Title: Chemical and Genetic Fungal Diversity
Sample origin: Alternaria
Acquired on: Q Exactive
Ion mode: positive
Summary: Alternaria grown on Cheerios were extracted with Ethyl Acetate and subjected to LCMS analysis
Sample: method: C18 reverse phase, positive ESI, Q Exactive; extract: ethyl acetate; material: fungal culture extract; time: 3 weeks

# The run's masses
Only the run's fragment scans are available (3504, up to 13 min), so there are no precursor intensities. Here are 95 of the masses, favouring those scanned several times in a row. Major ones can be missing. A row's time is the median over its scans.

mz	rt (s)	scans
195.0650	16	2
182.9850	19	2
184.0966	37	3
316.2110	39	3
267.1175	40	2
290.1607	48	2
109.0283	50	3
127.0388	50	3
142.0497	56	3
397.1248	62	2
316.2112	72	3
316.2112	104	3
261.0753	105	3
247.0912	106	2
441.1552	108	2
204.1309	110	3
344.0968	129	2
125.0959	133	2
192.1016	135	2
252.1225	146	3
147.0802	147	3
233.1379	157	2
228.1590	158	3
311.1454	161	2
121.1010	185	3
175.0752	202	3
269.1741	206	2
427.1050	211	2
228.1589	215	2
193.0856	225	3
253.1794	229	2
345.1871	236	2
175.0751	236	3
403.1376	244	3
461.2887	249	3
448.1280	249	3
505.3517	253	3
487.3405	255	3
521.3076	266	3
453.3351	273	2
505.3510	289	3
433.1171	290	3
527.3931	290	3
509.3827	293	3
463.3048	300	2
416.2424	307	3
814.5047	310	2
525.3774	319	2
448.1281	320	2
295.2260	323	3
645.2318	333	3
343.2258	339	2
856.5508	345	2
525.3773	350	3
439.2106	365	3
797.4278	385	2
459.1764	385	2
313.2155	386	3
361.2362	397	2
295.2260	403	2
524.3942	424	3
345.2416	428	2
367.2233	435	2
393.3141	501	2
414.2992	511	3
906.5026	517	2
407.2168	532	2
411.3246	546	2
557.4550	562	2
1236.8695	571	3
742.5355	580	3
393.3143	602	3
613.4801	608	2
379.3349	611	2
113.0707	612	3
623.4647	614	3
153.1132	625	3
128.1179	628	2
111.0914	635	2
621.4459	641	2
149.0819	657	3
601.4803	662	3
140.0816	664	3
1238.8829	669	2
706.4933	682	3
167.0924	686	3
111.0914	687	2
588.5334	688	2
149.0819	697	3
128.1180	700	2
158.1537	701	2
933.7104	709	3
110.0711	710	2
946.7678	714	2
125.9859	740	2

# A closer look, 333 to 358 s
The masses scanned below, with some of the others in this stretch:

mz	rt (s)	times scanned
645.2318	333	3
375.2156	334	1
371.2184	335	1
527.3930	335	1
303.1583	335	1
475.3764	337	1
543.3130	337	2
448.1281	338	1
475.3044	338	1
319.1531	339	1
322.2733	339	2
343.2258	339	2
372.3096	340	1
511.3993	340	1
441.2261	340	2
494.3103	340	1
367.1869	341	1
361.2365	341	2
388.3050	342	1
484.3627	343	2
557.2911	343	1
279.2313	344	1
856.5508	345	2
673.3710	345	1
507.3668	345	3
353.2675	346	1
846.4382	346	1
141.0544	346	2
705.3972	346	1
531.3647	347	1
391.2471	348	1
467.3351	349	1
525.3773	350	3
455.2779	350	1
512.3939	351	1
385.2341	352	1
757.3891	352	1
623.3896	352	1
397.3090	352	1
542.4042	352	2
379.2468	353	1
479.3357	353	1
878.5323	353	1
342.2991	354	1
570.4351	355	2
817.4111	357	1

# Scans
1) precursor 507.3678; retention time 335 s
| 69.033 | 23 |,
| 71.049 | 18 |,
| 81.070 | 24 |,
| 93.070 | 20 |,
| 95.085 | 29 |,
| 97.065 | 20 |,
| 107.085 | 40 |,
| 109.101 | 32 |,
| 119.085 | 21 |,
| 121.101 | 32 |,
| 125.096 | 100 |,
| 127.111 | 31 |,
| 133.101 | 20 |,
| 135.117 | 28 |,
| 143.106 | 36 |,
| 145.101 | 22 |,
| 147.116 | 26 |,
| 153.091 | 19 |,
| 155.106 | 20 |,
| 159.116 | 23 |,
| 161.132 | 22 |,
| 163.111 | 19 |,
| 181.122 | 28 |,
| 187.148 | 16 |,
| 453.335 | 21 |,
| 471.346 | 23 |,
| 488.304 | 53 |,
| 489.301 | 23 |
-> Ion C30H51O6+, likely [M+H]+ of C30H50O6; structure open.
Peaks:
- 471.346 = C30H47O4+ loss of 2 H2O
- 453.335 = C30H45O3+ loss of 3 H2O
- 187.148 = C14H19+
- 181.122 = C11H17O2+
- 163.111 = C11H15O+
- 161.132 = C12H17+
- 159.116 = C12H15+
- 155.106 = C9H15O2+
- 153.091 = C9H13O2+
- 147.116 = C11H15+
- 145.101 = C11H13+
- 143.106 = C8H15O2+
- 135.117 = C10H15+
- 133.101 = C10H13+
- 127.111 = C8H15O+
- 125.096 = C8H13O+
- 119.085 = C9H11+
- 109.101 = C8H13+
- 107.085 = C8H11+
- 97.065 = C6H9O+
- 95.085 = C7H11+
- 93.070 = C7H9+
- 81.070 = C6H9+
- 71.049 = C4H7O+
- 69.033 = C4H5O+

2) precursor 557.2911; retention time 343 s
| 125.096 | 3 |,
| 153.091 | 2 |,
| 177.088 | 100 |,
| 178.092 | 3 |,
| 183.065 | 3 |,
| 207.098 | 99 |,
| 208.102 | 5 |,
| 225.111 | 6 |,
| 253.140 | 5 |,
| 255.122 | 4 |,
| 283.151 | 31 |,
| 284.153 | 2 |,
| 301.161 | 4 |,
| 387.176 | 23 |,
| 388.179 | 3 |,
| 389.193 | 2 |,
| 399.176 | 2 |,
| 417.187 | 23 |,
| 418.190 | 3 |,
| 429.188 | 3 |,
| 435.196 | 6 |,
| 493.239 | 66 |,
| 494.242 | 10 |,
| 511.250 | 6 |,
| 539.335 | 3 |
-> No formula scored well. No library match.

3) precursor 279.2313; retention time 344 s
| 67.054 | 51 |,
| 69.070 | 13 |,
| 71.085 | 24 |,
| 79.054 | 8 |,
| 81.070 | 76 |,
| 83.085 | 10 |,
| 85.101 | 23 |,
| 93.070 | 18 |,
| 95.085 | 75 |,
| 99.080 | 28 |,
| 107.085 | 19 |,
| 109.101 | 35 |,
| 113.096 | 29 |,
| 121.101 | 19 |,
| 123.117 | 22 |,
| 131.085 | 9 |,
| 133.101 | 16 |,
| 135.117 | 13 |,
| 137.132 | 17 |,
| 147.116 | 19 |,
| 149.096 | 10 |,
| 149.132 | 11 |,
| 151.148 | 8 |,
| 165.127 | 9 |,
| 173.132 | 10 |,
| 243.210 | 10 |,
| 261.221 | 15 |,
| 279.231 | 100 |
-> The ion is C18H31O2+. Likely class: Fatty Acyls.
Peaks:
- 279.231 = precursor
- 261.221 = C18H29O+ loss of H2O
- 243.210 = C18H27+ loss of 2 H2O
- 165.127 = C11H17O+
- 151.148 = C11H19+
- 149.132 = C11H17+
- 149.096 = C10H13O+
- 147.116 = C11H15+
- 137.132 = C10H17+
- 135.117 = C10H15+
- 133.101 = C10H13+
- 131.085 = C10H11+
- 123.117 = C9H15+
- 113.096 = C7H13O+
- 109.101 = C8H13+
- 107.085 = C8H11+
- 99.080 = C6H11O+
- 95.085 = C7H11+
- 93.070 = C7H9+
- 85.101 = C6H13+
- 83.085 = C6H11+
- 81.070 = C6H9+
- 79.054 = C6H7+
- 71.085 = C5H11+
- 69.070 = C5H9+
- 67.054 = C5H7+

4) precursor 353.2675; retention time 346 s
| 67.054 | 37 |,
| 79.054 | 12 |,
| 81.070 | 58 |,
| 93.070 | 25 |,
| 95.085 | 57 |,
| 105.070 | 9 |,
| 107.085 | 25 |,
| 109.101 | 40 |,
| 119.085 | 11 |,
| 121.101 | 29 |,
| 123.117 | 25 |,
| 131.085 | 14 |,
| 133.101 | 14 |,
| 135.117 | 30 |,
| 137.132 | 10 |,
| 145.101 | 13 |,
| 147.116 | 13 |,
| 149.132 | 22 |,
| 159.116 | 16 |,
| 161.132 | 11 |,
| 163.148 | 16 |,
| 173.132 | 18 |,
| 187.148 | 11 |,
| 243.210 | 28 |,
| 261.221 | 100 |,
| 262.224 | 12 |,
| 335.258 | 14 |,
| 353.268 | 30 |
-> Lipid MG 18:3 (C21H36O4, [M+H]+); chains and positions are not fixed.
Peaks:
- 353.268 = precursor
- 335.258 = C21H35O3+ loss of H2O
- 261.221 = C18H29O+ loss of C3H8O3
- 243.210 = C18H27+
- 187.148 = C14H19+
- 173.132 = C13H17+
- 163.148 = C12H19+
- 161.132 = C12H17+
- 159.116 = C12H15+
- 149.132 = C11H17+
- 147.116 = C11H15+
- 145.101 = C11H13+
- 137.132 = C10H17+
- 135.117 = C10H15+
- 133.101 = C10H13+
- 131.085 = C10H11+
- 123.117 = C9H15+
- 119.085 = C9H11+
- 109.101 = C8H13+
- 107.085 = C8H11+
- 105.070 = C8H9+
- 95.085 = C7H11+
- 93.070 = C7H9+
- 81.070 = C6H9+
- 79.054 = C6H7+
- 67.054 = C5H7+

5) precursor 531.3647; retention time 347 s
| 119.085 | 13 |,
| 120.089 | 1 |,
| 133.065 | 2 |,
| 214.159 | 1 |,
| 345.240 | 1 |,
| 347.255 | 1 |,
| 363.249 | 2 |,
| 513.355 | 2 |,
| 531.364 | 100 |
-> Ion C30H52NaO6+, likely [M+Na]+ of C30H52O6; structure open.
Peaks:
- 531.364 = precursor
- 513.355 = C30H50NaO5+ loss of H2O
- 363.249 = C20H36NaO4+
- 347.255 = C20H36NaO3+
- 345.240 = C20H34NaO3+
- 133.065 = C9H9O+
- 119.085 = C9H11+

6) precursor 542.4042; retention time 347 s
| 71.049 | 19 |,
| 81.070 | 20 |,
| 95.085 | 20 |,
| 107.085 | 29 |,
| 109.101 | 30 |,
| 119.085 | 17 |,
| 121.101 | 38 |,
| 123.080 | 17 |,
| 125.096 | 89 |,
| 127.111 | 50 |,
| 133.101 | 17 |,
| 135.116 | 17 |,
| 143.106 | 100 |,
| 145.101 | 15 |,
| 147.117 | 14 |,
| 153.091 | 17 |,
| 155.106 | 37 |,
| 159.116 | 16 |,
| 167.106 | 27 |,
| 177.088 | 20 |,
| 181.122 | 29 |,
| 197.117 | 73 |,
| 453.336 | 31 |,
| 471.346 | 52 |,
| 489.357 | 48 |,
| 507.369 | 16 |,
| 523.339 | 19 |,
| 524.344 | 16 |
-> Ion formula probably C30H56NO7+. This ion alone may not settle the call.
Peaks:
- 489.357 = C30H49O5+ loss of 2 H2O + NH3
- 471.346 = C30H47O4+
- 453.336 = C30H45O3+
- 197.117 = C11H17O3+
- 181.122 = C11H17O2+
- 167.106 = C10H15O2+
- 159.116 = C12H15+
- 155.106 = C9H15O2+
- 153.091 = C9H13O2+
- 147.117 = C11H15+
- 145.101 = C11H13+
- 143.106 = C8H15O2+
- 135.116 = C10H15+
- 133.101 = C10H13+
- 127.111 = C8H15O+
- 125.096 = C8H13O+
- 123.080 = C8H11O+
- 119.085 = C9H11+
- 109.101 = C8H13+
- 107.085 = C8H11+
- 95.085 = C7H11+
- 81.070 = C6H9+
- 71.049 = C4H7O+

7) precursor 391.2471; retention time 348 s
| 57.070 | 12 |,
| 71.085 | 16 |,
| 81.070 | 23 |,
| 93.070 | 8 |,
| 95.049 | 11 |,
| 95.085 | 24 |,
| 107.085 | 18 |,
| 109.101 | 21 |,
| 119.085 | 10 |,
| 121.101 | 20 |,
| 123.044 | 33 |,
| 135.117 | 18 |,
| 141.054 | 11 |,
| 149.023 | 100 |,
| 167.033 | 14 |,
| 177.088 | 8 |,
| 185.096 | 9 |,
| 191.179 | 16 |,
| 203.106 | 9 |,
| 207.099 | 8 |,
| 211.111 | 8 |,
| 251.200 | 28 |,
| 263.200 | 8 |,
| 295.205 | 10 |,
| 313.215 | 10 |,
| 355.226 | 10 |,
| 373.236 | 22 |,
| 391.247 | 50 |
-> The ion is C23H35O5+.
Peaks:
- 391.247 = precursor
- 373.236 = C23H33O4+ loss of H2O
- 355.226 = C23H31O3+ loss of 2 H2O
- 313.215 = C21H29O2+ loss of C2H6O3
- 295.205 = C21H27O+
- 263.200 = C17H27O2+
- 251.200 = C16H27O2+
- 211.111 = C15H15O+
- 203.106 = C13H15O2+
- 191.179 = C14H23+
- 185.096 = C13H13O+
- 167.033 = C8H7O4+
- 149.023 = C8H5O3+
- 141.054 = C7H9O3+
- 135.117 = C10H15+
- 123.044 = C7H7O2+
- 119.085 = C9H11+
- 109.101 = C8H13+
- 107.085 = C8H11+
- 95.085 = C7H11+
- 95.049 = C6H7O+
- 93.070 = C7H9+
- 81.070 = C6H9+
- 71.085 = C5H11+
- 57.070 = C4H9+

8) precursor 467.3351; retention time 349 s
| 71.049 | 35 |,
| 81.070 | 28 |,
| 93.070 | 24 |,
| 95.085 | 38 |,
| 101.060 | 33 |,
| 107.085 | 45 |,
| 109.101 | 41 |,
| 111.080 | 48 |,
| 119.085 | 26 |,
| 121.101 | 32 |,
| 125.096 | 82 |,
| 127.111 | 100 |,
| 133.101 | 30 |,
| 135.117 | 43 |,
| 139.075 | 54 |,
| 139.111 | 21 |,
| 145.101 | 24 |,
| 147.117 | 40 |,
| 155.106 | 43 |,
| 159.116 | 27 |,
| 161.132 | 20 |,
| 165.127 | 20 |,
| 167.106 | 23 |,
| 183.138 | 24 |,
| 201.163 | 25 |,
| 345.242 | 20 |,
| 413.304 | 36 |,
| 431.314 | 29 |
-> Ion C27H47O6+, likely [M+H]+ of C27H46O6; structure open.
Peaks:
- 431.314 = C27H43O4+ loss of 2 H2O
- 413.304 = C27H41O3+ loss of 3 H2O
- 201.163 = C15H21+
- 183.138 = C11H19O2+
- 167.106 = C10H15O2+
- 165.127 = C11H17O+
- 161.132 = C12H17+
- 159.116 = C12H15+
- 155.106 = C9H15O2+
- 147.117 = C11H15+
- 145.101 = C11H13+
- 139.111 = C9H15O+
- 139.075 = C8H11O2+
- 135.117 = C10H15+
- 133.101 = C10H13+
- 127.111 = C8H15O+
- 125.096 = C8H13O+
- 119.085 = C9H11+
- 111.080 = C7H11O+
- 109.101 = C8H13+
- 107.085 = C8H11+
- 101.060 = C5H9O2+
- 95.085 = C7H11+
- 93.070 = C7H9+
- 81.070 = C6H9+
- 71.049 = C4H7O+

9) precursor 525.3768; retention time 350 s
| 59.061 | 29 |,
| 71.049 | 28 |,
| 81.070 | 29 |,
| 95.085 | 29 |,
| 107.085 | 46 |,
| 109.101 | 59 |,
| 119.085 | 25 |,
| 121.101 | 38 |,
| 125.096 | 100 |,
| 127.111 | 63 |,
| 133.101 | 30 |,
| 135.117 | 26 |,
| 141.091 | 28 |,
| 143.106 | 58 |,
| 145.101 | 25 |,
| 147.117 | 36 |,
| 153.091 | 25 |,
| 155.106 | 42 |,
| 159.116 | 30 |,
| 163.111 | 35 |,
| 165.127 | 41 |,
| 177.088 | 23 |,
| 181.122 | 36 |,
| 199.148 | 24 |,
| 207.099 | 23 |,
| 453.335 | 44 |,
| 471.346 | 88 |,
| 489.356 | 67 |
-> Ion C30H53O7+, likely [M+H]+ of C30H52O7; structure open. Likely class: Prenol lipids.
Ranked candidates for C30H52O7 [M+H]+:
- 8% Pseudodehydrothyrsiferol, C=C(CCC(O)C1(C)CCC(C(C)(C)O)O1)C1CCC2OC(C3(C)CCC(C(C)(C)O)O3)CCC2(C)O1
- 3% CC(CO)C1CCC(C)(C2CCC(C)(C3CCC(C4(C)CCC(C5(C)CCC(C(C)(C)O)O5)O4)O3)O2)O1
- 89% other
Peaks:
- 489.356 = C30H49O5+ loss of 2 H2O
- 471.346 = C30H47O4+ loss of 3 H2O
- 453.335 = C30H45O3+
- 199.148 = C15H19+
- 181.122 = C11H17O2+
- 165.127 = C11H17O+
- 163.111 = C11H15O+
- 159.116 = C12H15+
- 155.106 = C9H15O2+
- 153.091 = C9H13O2+
- 147.117 = C11H15+
- 145.101 = C11H13+
- 143.106 = C8H15O2+
- 141.091 = C8H13O2+
- 135.117 = C10H15+
- 133.101 = C10H13+
- 127.111 = C8H15O+
- 125.096 = C8H13O+
- 119.085 = C9H11+
- 109.101 = C8H13+
- 107.085 = C8H11+
- 95.085 = C7H11+
- 81.070 = C6H9+
- 71.049 = C4H7O+

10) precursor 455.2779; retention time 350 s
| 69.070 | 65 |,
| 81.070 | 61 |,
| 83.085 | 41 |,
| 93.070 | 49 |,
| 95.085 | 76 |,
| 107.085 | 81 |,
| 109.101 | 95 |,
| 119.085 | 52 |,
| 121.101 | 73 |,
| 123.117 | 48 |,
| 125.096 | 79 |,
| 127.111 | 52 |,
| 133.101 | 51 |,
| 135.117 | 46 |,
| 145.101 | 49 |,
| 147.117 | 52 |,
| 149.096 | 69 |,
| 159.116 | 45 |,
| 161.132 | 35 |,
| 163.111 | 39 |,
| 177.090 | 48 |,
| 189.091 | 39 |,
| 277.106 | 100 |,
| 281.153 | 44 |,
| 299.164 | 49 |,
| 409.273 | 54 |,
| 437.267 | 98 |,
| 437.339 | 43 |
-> The ion is C28H39O5+.
Peaks:
- 437.267 = C28H37O4+ loss of H2O
- 409.273 = C27H37O3+ loss of CH2O2
- 299.164 = C19H23O3+
- 281.153 = C19H21O2+
- 277.106 = C15H17O5+
- 189.091 = C12H13O2+
- 177.090 = C11H13O2+
- 163.111 = C11H15O+
- 161.132 = C12H17+
- 159.116 = C12H15+
- 149.096 = C10H13O+
- 147.117 = C11H15+
- 145.101 = C11H13+
- 135.117 = C10H15+
- 133.101 = C10H13+
- 127.111 = C8H15O+
- 125.096 = C8H13O+
- 123.117 = C9H15+
- 119.085 = C9H11+
- 109.101 = C8H13+
- 107.085 = C8H11+
- 95.085 = C7H11+
- 93.070 = C7H9+
- 83.085 = C6H11+
- 81.070 = C6H9+
- 69.070 = C5H9+

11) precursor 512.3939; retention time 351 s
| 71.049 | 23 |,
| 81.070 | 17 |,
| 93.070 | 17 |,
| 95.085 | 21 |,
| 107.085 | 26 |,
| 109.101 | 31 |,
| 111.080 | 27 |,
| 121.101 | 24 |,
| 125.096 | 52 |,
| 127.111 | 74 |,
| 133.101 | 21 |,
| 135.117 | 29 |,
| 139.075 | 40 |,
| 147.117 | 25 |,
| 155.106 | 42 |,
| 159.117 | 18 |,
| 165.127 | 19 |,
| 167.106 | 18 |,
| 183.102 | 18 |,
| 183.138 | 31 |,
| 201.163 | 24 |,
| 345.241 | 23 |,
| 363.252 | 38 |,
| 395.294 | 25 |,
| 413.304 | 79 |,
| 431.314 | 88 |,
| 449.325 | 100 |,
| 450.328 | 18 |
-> Ion formula probably C29H54NO6+.
Peaks:
- 449.325 = C27H45O5+
- 431.314 = C27H43O4+
- 413.304 = C27H41O3+
- 395.294 = C27H39O2+
- 201.163 = C15H21+
- 183.138 = C11H19O2+
- 183.102 = C10H15O3+
- 167.106 = C10H15O2+
- 165.127 = C11H17O+
- 159.117 = C12H15+
- 155.106 = C9H15O2+
- 147.117 = C11H15+
- 139.075 = C8H11O2+
- 135.117 = C10H15+
- 133.101 = C10H13+
- 127.111 = C8H15O+
- 125.096 = C8H13O+
- 111.080 = C7H11O+
- 109.101 = C8H13+
- 107.085 = C8H11+
- 95.085 = C7H11+
- 93.070 = C7H9+
- 81.070 = C6H9+
- 71.049 = C4H7O+

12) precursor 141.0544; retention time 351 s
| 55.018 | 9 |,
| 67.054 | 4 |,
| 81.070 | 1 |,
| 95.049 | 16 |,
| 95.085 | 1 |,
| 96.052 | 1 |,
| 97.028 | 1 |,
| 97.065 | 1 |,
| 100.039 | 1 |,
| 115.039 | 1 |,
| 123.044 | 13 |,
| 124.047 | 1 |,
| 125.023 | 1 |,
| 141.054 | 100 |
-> The ion is C7H9O3+.
Peaks:
- 141.054 = precursor
- 125.023 = C6H5O3+ loss of CH4
- 123.044 = C7H7O2+ loss of H2O
- 97.028 = C5H5O2+ loss of C2H4O
- 95.049 = C6H7O+ loss of CH2O2
- 67.054 = C5H7+ loss of C2H2O3
- 55.018 = C3H3O+ loss of C4H6O2

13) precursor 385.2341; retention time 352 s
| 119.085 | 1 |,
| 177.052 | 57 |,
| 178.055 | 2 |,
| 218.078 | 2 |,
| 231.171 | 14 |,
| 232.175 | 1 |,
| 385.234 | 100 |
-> Ion C22H34NaO4+, likely [M+Na]+ of C22H34O4; structure open. Likely class: Prenol lipids.
Ranked candidates for C22H34O4 [M+Na]+:
- 7% Bicycloalternarene 5, COC1CCC(=O)C(CC2C(C(C)=CCC=C(C)C)CCC2(C)O)=C1O
- 5% Tricycloalternarene 11b, COC1CCC2=C(CC3C(C(C)CCCC(C)CO)=CCC3(C)O2)C1=O
- 3% Tricycloalternarene 11a, COC1CCC(=O)C2=C1OC1(C)CC=C(C(C)CCCC(C)CO)C1C2
- 85% other
Peaks:
- 385.234 = precursor
- 231.171 = C14H24NaO+
- 177.052 = C8H10NaO3+

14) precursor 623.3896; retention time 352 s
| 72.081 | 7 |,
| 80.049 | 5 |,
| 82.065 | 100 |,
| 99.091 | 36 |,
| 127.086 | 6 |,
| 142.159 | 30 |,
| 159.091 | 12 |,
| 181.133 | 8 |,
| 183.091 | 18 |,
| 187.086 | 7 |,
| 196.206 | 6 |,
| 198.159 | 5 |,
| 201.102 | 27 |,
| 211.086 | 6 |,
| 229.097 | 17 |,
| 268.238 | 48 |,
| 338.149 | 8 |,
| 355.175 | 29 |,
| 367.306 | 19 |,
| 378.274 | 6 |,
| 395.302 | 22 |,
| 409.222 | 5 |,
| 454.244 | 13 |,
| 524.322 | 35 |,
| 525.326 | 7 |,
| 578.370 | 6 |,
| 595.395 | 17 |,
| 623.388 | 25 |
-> Precursor loses CO to 595.395. By mass alone: 159.091 C10H11N2+, 142.159 C9H20N+, 127.086 C6H11N2O+, 99.091 C5H11N2+, 82.065 C5H8N+, 80.049 C5H6N+, 72.081 C4H10N+. Formula candidates: C34H51N6O5+, score 0.30. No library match.

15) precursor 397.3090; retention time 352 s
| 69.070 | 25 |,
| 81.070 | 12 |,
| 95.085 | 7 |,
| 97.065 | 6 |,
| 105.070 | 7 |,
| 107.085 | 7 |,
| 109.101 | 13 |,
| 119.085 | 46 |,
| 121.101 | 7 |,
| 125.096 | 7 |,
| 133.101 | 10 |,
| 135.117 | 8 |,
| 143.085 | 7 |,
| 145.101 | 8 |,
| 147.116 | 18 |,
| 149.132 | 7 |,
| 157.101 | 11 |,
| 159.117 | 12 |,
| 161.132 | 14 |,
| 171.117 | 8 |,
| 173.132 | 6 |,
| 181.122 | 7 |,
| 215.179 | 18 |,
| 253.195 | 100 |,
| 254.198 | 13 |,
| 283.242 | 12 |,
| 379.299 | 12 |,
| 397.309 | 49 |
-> The ion is C27H41O2+.
Peaks:
- 397.309 = precursor
- 379.299 = C27H39O+ loss of H2O
- 283.242 = C21H31+
- 253.195 = C19H25+
- 215.179 = C16H23+
- 181.122 = C11H17O2+
- 173.132 = C13H17+
- 171.117 = C13H15+
- 161.132 = C12H17+
- 159.117 = C12H15+
- 157.101 = C12H13+
- 149.132 = C11H17+
- 147.116 = C11H15+
- 145.101 = C11H13+
- 143.085 = C11H11+
- 135.117 = C10H15+
- 133.101 = C10H13+
- 125.096 = C8H13O+
- 119.085 = C9H11+
- 109.101 = C8H13+
- 107.085 = C8H11+
- 105.070 = C8H9+
- 97.065 = C6H9O+
- 95.085 = C7H11+
- 81.070 = C6H9+
- 69.070 = C5H9+

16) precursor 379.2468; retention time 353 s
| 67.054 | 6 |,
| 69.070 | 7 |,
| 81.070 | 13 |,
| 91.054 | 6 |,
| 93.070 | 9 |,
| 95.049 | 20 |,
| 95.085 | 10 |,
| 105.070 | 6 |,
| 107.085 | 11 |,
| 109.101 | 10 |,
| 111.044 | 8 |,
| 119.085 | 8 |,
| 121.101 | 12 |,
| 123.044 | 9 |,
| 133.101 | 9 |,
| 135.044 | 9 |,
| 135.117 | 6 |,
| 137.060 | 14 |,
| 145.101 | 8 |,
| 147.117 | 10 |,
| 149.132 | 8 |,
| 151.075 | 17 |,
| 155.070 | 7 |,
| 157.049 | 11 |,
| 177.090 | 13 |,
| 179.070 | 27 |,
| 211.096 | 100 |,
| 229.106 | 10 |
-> The ion is C22H35O5+.
Peaks:
- 229.106 = C11H17O5+
- 211.096 = C11H15O4+
- 179.070 = C10H11O3+
- 177.090 = C11H13O2+
- 157.049 = C7H9O4+
- 155.070 = C8H11O3+
- 151.075 = C9H11O2+
- 149.132 = C11H17+
- 147.117 = C11H15+
- 145.101 = C11H13+
- 137.060 = C8H9O2+
- 135.117 = C10H15+
- 135.044 = C8H7O2+
- 133.101 = C10H13+
- 123.044 = C7H7O2+
- 119.085 = C9H11+
- 111.044 = C6H7O2+
- 109.101 = C8H13+
- 107.085 = C8H11+
- 105.070 = C8H9+
- 95.085 = C7H11+
- 95.049 = C6H7O+
- 93.070 = C7H9+
- 91.054 = C7H7+
- 81.070 = C6H9+
- 69.070 = C5H9+
- 67.054 = C5H7+

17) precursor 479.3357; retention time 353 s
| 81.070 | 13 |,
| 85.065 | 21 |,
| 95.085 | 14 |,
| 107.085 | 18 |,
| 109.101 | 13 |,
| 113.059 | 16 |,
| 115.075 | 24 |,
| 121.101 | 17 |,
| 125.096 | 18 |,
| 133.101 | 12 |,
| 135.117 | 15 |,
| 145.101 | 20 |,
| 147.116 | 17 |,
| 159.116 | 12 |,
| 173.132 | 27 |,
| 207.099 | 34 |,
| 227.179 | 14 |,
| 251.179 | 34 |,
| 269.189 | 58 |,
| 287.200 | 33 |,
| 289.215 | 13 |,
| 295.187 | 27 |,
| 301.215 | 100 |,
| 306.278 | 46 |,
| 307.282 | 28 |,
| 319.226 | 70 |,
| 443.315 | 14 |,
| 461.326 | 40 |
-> Ion formula probably C28H47O6+. This ion alone may not settle the call.
Peaks:
- 461.326 = C28H45O5+ loss of H2O
- 443.315 = C28H43O4+ loss of 2 H2O
- 319.226 = C20H31O3+
- 301.215 = C20H29O2+
- 289.215 = C19H29O2+
- 287.200 = C19H27O2+
- 251.179 = C19H23+
- 227.179 = C17H23+
- 173.132 = C13H17+
- 159.116 = C12H15+
- 147.116 = C11H15+
- 145.101 = C11H13+
- 135.117 = C10H15+
- 133.101 = C10H13+
- 125.096 = C8H13O+
- 115.075 = C6H11O2+
- 113.059 = C6H9O2+
- 109.101 = C8H13+
- 107.085 = C8H11+
- 95.085 = C7H11+
- 85.065 = C5H9O+
- 81.070 = C6H9+

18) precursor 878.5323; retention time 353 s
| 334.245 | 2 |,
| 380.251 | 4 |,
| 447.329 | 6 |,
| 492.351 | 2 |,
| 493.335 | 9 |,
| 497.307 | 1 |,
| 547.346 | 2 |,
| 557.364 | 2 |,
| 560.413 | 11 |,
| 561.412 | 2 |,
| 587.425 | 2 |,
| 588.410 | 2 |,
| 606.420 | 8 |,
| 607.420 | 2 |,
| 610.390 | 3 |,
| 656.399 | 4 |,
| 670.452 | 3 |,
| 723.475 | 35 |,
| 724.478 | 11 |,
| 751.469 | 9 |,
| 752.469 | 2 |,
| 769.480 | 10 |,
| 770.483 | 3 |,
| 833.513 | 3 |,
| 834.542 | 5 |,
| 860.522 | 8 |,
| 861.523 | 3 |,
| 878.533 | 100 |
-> Precursor loses H2O to 860.522, CO2 to 834.542. No formula scored well. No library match.

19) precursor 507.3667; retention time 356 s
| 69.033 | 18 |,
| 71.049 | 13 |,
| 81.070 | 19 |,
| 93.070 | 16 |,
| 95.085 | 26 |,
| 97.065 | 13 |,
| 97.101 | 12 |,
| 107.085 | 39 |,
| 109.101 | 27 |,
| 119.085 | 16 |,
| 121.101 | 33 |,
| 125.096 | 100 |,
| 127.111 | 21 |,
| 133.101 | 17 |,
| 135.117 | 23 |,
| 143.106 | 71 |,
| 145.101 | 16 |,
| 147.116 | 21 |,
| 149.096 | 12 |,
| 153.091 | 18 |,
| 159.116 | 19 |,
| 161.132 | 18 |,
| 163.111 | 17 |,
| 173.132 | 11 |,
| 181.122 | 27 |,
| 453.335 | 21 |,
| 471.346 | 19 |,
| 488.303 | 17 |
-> Ion C30H51O6+, likely [M+H]+ of C30H50O6; structure open.
Peaks:
- 471.346 = C30H47O4+ loss of 2 H2O
- 453.335 = C30H45O3+ loss of 3 H2O
- 181.122 = C11H17O2+
- 173.132 = C13H17+
- 163.111 = C11H15O+
- 161.132 = C12H17+
- 159.116 = C12H15+
- 153.091 = C9H13O2+
- 149.096 = C10H13O+
- 147.116 = C11H15+
- 145.101 = C11H13+
- 143.106 = C8H15O2+
- 135.117 = C10H15+
- 133.101 = C10H13+
- 127.111 = C8H15O+
- 125.096 = C8H13O+
- 119.085 = C9H11+
- 109.101 = C8H13+
- 107.085 = C8H11+
- 97.101 = C7H13+
- 97.065 = C6H9O+
- 95.085 = C7H11+
- 93.070 = C7H9+
- 81.070 = C6H9+
- 71.049 = C4H7O+
- 69.033 = C4H5O+

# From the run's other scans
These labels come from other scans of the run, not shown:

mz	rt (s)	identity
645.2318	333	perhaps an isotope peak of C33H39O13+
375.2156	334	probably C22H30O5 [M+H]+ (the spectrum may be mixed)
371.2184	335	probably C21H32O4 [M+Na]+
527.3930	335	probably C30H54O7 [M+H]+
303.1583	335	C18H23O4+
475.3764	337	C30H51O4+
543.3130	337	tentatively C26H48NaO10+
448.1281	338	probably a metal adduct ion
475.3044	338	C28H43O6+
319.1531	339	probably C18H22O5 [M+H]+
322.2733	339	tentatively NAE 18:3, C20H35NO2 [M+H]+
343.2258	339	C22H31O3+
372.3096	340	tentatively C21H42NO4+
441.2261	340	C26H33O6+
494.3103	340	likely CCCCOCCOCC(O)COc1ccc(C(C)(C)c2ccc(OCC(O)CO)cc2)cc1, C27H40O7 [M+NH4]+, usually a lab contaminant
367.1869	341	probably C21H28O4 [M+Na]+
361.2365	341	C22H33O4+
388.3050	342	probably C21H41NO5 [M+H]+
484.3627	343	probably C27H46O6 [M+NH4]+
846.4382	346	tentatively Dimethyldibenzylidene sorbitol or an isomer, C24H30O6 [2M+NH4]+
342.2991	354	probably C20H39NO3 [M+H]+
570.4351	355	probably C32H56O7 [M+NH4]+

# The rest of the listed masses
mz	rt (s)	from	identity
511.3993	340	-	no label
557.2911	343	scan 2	no label
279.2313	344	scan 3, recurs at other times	C18H31O2+ (perhaps background, or a peak's tail)
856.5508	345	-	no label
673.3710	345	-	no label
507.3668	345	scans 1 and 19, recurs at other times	probably C30H50O6 [M+H]+ (perhaps background, or a peak's tail)
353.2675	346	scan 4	MG 18:3, C21H36O4 [M+H]+
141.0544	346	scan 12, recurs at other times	C7H9O3+ (perhaps background, or a peak's tail)
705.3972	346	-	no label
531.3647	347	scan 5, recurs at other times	probably C30H52O6 [M+Na]+ (perhaps background, or a peak's tail)
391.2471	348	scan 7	C23H35O5+
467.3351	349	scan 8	probably C27H46O6 [M+H]+
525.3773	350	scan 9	probably C30H52O7 [M+H]+
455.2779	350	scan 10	C28H39O5+
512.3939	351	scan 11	tentatively C29H54NO6+
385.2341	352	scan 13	probably C22H34O4 [M+Na]+
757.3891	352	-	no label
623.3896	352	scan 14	no label
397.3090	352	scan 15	C27H41O2+
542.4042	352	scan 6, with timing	probably [M+NH4]+ of the molecule that gives 525.3773 (C30H52O7)
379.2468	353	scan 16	C22H35O5+
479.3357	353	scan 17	tentatively C28H47O6+
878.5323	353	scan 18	no label
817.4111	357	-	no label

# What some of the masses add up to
- At 350 s, 2 masses probably come from one molecule, C30H52O7: 525.3773 [M+H]+ and 542.4042 [M+NH4]+.